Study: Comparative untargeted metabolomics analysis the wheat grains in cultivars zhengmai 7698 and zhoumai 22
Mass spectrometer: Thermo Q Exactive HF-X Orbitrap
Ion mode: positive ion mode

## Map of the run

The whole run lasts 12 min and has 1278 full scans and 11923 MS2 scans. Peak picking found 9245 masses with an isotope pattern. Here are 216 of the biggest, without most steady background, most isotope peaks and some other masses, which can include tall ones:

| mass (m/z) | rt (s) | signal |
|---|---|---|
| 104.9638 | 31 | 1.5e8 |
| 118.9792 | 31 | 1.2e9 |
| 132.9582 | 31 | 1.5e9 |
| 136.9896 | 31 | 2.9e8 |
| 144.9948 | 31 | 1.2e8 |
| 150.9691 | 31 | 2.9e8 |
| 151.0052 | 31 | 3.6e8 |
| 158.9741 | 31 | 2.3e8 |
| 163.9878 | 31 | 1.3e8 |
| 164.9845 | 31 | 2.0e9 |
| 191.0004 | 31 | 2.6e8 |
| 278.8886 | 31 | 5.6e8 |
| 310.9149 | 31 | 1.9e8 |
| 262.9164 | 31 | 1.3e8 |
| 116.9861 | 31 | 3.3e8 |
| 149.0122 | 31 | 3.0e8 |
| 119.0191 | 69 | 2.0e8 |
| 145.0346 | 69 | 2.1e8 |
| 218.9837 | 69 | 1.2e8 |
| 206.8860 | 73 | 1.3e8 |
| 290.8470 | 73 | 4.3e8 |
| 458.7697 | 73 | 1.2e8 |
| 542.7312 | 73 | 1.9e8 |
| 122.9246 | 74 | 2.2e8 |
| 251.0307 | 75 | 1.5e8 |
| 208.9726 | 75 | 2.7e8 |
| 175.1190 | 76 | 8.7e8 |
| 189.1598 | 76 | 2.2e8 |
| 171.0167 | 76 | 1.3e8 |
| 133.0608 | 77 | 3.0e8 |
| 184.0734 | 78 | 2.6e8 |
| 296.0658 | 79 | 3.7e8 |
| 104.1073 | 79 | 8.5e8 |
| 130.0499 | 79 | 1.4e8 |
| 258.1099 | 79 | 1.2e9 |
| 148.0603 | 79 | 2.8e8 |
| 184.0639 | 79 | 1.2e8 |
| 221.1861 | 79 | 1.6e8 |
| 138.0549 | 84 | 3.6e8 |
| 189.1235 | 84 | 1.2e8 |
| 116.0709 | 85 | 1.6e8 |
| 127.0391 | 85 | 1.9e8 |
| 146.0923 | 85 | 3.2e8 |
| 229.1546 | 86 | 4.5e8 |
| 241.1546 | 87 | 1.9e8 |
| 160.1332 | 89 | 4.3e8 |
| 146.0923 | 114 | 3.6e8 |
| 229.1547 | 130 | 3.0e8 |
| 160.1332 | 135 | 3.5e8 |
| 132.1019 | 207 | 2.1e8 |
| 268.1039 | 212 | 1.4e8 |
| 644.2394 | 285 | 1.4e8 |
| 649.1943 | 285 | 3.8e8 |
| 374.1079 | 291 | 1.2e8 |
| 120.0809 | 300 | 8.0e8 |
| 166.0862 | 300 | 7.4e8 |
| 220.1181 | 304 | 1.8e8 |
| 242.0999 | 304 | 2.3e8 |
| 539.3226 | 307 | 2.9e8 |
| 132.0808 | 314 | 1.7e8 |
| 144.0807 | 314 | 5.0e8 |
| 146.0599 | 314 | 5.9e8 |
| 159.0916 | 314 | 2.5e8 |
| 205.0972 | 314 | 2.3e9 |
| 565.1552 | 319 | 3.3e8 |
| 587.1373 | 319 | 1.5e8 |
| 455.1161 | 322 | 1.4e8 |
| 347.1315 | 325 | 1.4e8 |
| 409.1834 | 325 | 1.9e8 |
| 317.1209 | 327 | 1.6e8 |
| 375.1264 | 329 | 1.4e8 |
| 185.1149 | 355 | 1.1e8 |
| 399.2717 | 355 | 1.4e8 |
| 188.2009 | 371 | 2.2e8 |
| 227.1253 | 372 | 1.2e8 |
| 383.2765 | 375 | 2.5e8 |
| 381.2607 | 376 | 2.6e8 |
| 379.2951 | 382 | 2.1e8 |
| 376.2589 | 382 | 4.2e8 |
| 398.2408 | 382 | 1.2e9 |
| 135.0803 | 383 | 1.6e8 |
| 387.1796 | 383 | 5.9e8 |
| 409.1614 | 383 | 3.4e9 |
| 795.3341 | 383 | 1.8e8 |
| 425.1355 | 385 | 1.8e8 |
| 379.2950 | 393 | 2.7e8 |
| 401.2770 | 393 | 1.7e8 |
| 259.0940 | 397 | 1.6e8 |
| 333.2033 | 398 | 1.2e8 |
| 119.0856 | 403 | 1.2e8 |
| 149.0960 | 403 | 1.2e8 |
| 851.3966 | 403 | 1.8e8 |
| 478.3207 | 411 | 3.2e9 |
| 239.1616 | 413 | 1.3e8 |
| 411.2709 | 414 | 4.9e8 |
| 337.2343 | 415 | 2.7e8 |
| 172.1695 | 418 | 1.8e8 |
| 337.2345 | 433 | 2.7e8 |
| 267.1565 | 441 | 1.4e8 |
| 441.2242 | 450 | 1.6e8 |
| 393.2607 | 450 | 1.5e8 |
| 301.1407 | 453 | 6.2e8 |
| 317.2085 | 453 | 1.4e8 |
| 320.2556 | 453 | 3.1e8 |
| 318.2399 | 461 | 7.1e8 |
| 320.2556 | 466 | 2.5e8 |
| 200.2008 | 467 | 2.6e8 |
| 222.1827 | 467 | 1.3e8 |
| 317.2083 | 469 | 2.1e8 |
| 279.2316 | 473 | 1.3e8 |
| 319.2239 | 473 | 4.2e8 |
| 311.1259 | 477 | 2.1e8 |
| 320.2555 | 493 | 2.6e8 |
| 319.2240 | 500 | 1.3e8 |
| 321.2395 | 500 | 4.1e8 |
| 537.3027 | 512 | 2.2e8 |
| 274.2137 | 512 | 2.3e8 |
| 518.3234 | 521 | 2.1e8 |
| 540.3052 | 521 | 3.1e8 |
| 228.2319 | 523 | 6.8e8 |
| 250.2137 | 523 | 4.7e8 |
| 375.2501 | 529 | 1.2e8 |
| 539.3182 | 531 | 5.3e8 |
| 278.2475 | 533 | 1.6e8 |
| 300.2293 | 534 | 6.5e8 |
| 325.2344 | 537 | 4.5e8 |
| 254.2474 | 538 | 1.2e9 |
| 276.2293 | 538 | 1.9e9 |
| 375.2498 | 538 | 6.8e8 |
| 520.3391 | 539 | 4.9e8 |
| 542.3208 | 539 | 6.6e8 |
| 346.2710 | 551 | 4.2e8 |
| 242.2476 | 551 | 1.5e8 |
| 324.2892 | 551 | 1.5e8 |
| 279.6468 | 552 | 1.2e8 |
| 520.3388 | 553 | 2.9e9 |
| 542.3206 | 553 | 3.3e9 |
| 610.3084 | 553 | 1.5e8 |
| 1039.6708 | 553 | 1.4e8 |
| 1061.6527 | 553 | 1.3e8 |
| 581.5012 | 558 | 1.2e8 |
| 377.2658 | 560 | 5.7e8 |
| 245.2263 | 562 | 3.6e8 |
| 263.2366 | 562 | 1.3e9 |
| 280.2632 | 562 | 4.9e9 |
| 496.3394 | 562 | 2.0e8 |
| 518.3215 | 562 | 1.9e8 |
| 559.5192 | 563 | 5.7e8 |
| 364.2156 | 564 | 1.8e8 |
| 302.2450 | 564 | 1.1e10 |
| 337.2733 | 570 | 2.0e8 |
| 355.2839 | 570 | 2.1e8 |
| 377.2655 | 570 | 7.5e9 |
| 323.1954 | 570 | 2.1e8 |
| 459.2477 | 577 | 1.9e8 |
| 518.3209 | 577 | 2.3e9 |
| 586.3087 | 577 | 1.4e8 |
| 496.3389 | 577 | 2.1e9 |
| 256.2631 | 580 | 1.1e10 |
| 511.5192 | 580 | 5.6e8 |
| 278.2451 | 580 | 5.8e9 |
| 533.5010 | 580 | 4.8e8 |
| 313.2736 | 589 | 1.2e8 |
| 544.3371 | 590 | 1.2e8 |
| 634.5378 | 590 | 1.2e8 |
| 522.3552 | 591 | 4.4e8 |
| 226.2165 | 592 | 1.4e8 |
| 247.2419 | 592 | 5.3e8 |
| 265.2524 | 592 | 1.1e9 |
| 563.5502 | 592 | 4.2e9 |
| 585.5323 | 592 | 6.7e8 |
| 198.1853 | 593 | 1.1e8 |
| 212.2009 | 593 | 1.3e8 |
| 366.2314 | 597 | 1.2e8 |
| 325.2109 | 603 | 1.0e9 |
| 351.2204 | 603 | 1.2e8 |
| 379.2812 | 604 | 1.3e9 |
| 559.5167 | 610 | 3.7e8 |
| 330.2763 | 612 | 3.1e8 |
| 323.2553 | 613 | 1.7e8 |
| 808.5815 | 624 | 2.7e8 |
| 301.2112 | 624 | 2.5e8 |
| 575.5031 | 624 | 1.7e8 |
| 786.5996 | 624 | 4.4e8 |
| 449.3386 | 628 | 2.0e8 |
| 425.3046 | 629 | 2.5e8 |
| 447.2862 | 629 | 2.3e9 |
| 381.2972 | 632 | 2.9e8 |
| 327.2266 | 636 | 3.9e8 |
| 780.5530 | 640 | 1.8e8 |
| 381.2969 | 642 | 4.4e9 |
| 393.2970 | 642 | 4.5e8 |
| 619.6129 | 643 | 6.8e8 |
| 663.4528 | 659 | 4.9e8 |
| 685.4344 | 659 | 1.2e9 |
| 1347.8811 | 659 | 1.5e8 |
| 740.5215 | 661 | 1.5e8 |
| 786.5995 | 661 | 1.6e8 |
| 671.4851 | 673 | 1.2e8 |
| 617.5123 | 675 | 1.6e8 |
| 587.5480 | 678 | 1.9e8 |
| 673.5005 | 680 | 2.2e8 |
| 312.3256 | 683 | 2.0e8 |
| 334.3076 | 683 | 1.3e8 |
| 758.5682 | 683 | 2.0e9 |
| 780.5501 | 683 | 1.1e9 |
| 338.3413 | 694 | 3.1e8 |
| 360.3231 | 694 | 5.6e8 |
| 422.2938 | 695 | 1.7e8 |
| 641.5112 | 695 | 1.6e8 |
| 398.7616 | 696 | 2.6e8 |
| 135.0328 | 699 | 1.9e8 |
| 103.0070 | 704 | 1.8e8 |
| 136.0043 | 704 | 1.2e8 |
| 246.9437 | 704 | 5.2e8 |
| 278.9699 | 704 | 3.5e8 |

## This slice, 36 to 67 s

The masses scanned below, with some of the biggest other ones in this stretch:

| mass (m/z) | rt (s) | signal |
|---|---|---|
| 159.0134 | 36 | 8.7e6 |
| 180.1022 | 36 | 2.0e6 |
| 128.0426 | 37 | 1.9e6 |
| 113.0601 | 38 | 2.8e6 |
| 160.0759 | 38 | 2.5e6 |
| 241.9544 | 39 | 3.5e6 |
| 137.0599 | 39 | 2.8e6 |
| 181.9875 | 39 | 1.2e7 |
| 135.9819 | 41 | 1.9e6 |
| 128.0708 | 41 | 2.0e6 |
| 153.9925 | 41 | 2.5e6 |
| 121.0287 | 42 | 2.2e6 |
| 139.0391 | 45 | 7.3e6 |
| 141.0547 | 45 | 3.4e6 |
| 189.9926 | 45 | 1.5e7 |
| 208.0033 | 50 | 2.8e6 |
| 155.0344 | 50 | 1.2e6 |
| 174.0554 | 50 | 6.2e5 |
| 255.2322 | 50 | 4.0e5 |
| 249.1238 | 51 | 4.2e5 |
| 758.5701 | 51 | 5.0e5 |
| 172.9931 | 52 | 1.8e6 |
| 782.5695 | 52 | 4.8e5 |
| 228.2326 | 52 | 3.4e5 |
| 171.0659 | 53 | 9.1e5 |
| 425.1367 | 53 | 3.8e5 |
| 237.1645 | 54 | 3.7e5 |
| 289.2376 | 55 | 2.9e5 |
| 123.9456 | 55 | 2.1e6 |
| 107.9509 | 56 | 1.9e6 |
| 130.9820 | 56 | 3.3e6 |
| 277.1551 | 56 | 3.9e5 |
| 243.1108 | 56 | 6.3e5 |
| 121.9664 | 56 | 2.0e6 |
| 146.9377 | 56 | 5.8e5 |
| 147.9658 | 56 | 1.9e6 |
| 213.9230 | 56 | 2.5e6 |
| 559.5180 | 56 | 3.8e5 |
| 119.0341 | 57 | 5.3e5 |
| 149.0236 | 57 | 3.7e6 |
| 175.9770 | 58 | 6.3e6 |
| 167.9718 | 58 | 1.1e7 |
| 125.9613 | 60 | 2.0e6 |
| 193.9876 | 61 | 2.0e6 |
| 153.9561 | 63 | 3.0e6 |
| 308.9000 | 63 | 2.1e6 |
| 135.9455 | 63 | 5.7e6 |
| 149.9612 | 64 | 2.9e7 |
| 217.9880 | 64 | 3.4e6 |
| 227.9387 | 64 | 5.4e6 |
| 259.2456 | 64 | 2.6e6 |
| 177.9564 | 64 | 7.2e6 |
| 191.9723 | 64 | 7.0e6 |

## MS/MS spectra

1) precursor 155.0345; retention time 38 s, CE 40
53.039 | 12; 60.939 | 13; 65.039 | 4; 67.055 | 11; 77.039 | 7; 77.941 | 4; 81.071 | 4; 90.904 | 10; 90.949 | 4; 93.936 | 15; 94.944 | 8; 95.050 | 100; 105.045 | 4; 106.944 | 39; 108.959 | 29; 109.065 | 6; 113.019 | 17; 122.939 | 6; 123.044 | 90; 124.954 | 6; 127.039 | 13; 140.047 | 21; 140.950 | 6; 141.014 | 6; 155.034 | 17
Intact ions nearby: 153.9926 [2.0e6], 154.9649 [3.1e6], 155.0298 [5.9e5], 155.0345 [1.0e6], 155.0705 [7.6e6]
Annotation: C7H7O4+; most likely C7H6O4 as [M+H]+. No structure assigned. The spectrum may be mixed.

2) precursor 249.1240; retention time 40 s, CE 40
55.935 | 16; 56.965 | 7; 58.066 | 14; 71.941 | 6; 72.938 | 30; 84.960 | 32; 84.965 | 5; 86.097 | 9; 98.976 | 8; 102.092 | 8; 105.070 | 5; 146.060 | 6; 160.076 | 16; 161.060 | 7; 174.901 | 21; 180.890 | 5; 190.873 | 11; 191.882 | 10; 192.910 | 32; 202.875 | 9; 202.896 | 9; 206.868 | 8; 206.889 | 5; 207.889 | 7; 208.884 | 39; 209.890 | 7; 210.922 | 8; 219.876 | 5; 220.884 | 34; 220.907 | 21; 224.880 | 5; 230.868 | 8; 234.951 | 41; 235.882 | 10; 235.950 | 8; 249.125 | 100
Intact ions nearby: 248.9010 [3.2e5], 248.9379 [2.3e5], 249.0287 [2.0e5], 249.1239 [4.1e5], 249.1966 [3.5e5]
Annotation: Likely inorganic or metal-containing ion. The spectrum may be mixed.

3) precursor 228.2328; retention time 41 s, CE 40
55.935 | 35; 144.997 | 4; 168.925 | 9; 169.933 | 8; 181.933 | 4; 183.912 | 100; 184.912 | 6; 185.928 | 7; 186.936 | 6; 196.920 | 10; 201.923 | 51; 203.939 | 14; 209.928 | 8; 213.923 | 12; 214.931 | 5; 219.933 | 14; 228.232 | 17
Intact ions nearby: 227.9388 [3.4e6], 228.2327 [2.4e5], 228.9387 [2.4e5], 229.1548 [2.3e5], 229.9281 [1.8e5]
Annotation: Likely inorganic or metal-containing ion. The spectrum may be mixed.

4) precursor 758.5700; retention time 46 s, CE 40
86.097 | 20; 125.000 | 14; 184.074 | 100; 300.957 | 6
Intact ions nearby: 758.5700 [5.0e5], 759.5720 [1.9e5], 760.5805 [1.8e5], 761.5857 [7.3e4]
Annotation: Fragment formulas: 184.074 C5H15NO4P+, 86.097 C5H12N+. Lipid: PC 34:2 (C42H80NO8P, [M+H]+).

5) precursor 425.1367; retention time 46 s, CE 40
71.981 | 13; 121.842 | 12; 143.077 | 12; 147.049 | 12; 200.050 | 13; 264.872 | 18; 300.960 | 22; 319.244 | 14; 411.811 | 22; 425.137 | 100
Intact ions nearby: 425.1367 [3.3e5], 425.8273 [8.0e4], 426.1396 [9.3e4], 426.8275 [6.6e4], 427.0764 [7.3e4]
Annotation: Tentative composition C22H26KO6+. Another ion of the same compound would help confirm this. Much of the strong signal is not assigned to this ion.

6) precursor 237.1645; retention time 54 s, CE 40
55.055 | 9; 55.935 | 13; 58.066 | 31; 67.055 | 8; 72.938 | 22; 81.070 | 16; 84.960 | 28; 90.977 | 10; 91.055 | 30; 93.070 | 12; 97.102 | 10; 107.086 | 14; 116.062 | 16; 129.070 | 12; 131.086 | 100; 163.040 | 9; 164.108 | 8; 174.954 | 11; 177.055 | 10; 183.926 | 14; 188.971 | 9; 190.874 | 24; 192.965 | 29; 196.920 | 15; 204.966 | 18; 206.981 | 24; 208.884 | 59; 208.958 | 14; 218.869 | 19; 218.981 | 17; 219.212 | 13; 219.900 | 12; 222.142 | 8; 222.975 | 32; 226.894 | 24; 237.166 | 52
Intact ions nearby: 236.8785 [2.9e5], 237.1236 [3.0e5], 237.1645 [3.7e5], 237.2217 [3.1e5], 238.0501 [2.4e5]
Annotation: Tentative composition C18H21+. The call may need more than this one scan. The spectrum may be mixed.

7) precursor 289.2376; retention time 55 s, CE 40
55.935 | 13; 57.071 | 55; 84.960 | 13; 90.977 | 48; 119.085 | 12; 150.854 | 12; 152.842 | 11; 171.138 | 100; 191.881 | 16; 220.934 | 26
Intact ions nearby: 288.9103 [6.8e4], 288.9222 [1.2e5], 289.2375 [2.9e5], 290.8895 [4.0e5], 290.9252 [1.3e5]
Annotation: Fragments: 171.138 C10H19O2+, 57.071 C4H9+. C16H33O4+; most likely C16H32O4 as [M+H]+. No structure assigned.
Ranked candidates for C16H32O4 [M+H]+: 2-(2-butoxyethoxy)ethyl 2-ethylhexanoate, CCCCOCCOCCOC(=O)C(CC)CCCC: 19%; 2-(2-butoxyethoxy)ethyl octanoate, CCCCCCCC(=O)OCCOCCOCCCC: 10%; other: 71%

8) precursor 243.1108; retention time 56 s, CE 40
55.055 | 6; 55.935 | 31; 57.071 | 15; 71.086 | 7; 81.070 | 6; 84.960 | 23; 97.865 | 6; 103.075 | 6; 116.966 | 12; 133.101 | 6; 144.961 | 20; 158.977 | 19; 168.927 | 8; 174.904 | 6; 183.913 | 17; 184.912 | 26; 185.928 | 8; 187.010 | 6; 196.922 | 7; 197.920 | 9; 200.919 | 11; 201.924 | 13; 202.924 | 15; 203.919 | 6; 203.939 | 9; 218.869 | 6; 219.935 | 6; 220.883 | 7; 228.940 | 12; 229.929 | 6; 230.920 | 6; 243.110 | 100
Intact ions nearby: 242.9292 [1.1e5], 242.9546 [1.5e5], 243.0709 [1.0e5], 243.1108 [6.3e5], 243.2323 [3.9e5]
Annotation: Composition C12H16N2NaO2+; not identified further. Another ion of the same compound would help confirm this. Much of the strong signal is not assigned to this ion. The spectrum may be mixed.

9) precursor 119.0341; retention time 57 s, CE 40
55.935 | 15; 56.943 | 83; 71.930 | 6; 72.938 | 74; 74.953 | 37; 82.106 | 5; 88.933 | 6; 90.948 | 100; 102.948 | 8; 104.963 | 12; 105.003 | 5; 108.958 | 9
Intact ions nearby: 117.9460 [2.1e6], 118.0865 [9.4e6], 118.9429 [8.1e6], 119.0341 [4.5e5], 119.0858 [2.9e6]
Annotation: Likely inorganic or metal-containing ion. The spectrum may be mixed.

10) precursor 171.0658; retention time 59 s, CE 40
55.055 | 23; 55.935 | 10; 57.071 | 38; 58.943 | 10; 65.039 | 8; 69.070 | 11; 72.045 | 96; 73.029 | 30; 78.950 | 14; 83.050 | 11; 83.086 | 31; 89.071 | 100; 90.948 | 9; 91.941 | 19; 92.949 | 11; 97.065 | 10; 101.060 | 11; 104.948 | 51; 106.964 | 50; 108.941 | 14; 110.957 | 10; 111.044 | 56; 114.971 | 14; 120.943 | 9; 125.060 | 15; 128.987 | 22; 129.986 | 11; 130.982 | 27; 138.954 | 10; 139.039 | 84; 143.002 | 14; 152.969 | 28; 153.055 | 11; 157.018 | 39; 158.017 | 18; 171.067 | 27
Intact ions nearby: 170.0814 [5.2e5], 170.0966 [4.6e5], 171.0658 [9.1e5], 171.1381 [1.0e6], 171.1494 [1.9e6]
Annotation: Neutral losses: CH4O to 139.039, C2H4O2 to 111.044. Tentative composition C8H11O4+. Another ion of the same compound would help confirm this. The spectrum may be mixed.

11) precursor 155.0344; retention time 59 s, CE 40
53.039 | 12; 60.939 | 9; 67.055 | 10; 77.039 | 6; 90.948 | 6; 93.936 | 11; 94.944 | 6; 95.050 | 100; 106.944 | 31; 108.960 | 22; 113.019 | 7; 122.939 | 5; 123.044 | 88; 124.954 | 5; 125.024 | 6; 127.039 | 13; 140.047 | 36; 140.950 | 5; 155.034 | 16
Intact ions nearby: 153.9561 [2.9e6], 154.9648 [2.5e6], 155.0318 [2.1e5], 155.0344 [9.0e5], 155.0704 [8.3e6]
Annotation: Assigned ions: 127.039 C6H7O3+, 125.024 C6H5O3+, 67.055 C5H7+, 53.039 C4H5+. C7H7O4+; most likely C7H6O4 as [M+H]+. No structure assigned. The spectrum may be mixed.

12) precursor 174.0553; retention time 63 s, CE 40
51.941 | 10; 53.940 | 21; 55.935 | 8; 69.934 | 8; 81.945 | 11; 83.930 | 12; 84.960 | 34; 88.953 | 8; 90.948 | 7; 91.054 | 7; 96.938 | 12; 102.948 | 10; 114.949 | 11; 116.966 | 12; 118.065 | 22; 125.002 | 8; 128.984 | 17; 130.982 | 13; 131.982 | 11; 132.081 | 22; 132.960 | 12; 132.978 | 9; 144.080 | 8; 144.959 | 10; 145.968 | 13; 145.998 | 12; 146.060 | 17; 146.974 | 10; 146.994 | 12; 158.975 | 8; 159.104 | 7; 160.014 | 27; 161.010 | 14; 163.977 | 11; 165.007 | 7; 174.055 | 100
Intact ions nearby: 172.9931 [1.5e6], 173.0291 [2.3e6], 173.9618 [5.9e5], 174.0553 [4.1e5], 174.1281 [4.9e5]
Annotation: Fragments with one fitting formula: 118.065 C8H8N+, 91.054 C7H7+. Often a marker: 91.054 (benzyl or tropylium); isomers are possible. No confident formula. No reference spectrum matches. The spectrum may be mixed.

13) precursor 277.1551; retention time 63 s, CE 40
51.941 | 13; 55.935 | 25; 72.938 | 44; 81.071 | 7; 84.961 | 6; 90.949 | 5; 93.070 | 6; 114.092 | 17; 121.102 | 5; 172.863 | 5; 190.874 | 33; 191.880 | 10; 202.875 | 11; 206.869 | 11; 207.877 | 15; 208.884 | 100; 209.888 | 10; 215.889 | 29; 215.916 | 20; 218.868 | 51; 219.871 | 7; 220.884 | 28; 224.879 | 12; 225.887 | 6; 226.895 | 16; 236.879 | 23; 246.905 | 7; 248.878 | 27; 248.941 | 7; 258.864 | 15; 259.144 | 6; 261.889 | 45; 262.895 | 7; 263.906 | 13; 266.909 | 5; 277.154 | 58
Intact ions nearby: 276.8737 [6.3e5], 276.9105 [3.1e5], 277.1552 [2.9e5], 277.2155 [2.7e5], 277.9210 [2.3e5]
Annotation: Fragments with one fitting formula: 121.102 C9H13+, 114.092 C6H12NO+, 93.070 C7H9+, 81.071 C6H9+. No confident formula. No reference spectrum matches. The spectrum may be mixed.

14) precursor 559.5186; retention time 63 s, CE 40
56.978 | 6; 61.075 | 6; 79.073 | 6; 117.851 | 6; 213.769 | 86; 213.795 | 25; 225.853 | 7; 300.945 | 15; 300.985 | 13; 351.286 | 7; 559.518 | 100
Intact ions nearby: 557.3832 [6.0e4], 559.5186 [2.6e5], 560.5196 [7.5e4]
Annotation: Tentative composition C34H68N2NaO2+. Another ion of the same compound would help confirm this. Much of the strong signal is not assigned to this ion.

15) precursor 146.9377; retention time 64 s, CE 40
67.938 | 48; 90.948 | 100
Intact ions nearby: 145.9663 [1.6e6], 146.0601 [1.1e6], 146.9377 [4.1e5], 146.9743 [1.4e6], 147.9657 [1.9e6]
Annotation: Likely inorganic or metal-containing ion. A better scan would help confirm this. The spectrum may be mixed.

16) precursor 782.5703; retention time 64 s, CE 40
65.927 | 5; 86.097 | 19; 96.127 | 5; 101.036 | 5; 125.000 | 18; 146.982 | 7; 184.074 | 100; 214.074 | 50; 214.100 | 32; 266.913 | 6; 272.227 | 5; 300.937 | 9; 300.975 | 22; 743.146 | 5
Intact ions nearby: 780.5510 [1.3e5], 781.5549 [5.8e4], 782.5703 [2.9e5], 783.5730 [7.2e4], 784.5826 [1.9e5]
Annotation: Assigned ions: 184.074 C5H15NO4P+, 125.000 C2H6O4P+, 86.097 C5H12N+. C44H81NO8P+; most likely C44H80NO8P as [M+H]+. No structure assigned.

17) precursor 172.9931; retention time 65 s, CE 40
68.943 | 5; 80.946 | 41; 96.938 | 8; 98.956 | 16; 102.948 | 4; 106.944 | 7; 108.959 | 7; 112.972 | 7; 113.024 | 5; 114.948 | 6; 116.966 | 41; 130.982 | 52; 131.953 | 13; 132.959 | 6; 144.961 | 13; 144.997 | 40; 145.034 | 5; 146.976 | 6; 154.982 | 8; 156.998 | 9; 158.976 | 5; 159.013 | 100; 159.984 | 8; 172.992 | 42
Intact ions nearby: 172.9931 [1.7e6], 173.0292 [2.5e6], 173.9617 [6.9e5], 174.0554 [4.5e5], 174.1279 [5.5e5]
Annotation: Likely inorganic or metal-containing ion. The spectrum may be mixed.

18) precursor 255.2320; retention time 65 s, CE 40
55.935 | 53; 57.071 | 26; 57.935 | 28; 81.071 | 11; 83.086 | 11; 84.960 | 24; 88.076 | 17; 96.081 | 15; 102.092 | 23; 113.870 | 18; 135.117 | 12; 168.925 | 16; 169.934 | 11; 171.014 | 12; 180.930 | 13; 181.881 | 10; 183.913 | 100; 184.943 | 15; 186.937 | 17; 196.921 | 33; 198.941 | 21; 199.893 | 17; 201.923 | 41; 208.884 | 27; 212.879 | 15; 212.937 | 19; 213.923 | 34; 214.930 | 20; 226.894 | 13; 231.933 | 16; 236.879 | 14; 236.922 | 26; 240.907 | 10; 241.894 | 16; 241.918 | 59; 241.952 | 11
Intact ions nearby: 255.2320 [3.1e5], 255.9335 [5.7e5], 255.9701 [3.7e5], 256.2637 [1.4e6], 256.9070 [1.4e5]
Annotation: Tentative composition C16H31O2+. The call may need more than this one scan. Much of the strong signal is not assigned to this ion. The spectrum may be mixed.

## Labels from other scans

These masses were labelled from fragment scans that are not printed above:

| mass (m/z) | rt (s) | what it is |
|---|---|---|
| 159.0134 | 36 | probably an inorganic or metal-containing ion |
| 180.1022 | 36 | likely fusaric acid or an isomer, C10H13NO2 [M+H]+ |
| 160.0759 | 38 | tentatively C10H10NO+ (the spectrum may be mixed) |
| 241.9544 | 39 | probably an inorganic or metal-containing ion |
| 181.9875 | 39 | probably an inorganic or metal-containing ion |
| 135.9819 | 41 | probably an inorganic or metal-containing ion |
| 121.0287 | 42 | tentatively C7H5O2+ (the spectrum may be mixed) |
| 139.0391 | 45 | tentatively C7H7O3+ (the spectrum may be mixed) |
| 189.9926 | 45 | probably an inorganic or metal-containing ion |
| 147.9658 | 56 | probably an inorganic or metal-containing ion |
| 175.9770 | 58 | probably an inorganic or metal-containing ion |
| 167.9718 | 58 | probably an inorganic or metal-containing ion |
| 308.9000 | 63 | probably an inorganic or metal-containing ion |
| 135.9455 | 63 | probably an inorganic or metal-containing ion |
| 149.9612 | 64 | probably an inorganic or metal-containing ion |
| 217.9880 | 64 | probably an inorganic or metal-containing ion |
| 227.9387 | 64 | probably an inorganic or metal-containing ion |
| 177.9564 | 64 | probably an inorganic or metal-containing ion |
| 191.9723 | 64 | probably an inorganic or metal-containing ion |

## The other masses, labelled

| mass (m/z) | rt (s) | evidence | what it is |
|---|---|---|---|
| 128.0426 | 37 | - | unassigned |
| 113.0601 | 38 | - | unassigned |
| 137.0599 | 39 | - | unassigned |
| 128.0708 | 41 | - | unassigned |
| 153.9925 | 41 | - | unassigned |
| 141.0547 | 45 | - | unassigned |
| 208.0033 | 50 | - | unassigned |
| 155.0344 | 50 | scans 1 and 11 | probably C7H6O4 [M+H]+ (the spectrum may be mixed) |
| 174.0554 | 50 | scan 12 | unassigned |
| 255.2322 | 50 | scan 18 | tentatively C16H31O2+ (the spectrum may be mixed) |
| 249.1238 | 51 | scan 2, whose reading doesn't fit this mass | unassigned |
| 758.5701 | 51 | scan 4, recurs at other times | PC 34:2, C42H80NO8P [M+H]+ (perhaps background, or a peak's tail) |
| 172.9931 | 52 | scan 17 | probably an inorganic or metal-containing ion |
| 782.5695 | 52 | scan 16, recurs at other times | probably C44H80NO8P [M+H]+ (perhaps background, or a peak's tail) |
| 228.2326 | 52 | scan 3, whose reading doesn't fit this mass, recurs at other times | unassigned (perhaps background, or a peak's tail) |
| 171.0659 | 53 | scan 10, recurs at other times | tentatively C8H11O4+ (the spectrum may be mixed) (perhaps background, or a peak's tail) |
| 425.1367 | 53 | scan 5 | tentatively C22H26KO6+ (the spectrum may be mixed) |
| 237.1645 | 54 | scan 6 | tentatively C18H21+ (the spectrum may be mixed) |
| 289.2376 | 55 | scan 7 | probably C16H32O4 [M+H]+ |
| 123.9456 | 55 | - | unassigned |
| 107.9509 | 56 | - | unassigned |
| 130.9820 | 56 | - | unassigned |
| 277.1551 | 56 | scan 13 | unassigned |
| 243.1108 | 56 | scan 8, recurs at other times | probably C12H16N2NaO2+ (the spectrum may be mixed) (perhaps background, or a peak's tail) |
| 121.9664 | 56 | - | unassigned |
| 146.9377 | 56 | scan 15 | probably an inorganic or metal-containing ion |
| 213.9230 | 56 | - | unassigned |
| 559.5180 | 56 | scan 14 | tentatively C34H68N2NaO2+ (the spectrum may be mixed) |
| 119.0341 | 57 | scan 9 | probably an inorganic or metal-containing ion |
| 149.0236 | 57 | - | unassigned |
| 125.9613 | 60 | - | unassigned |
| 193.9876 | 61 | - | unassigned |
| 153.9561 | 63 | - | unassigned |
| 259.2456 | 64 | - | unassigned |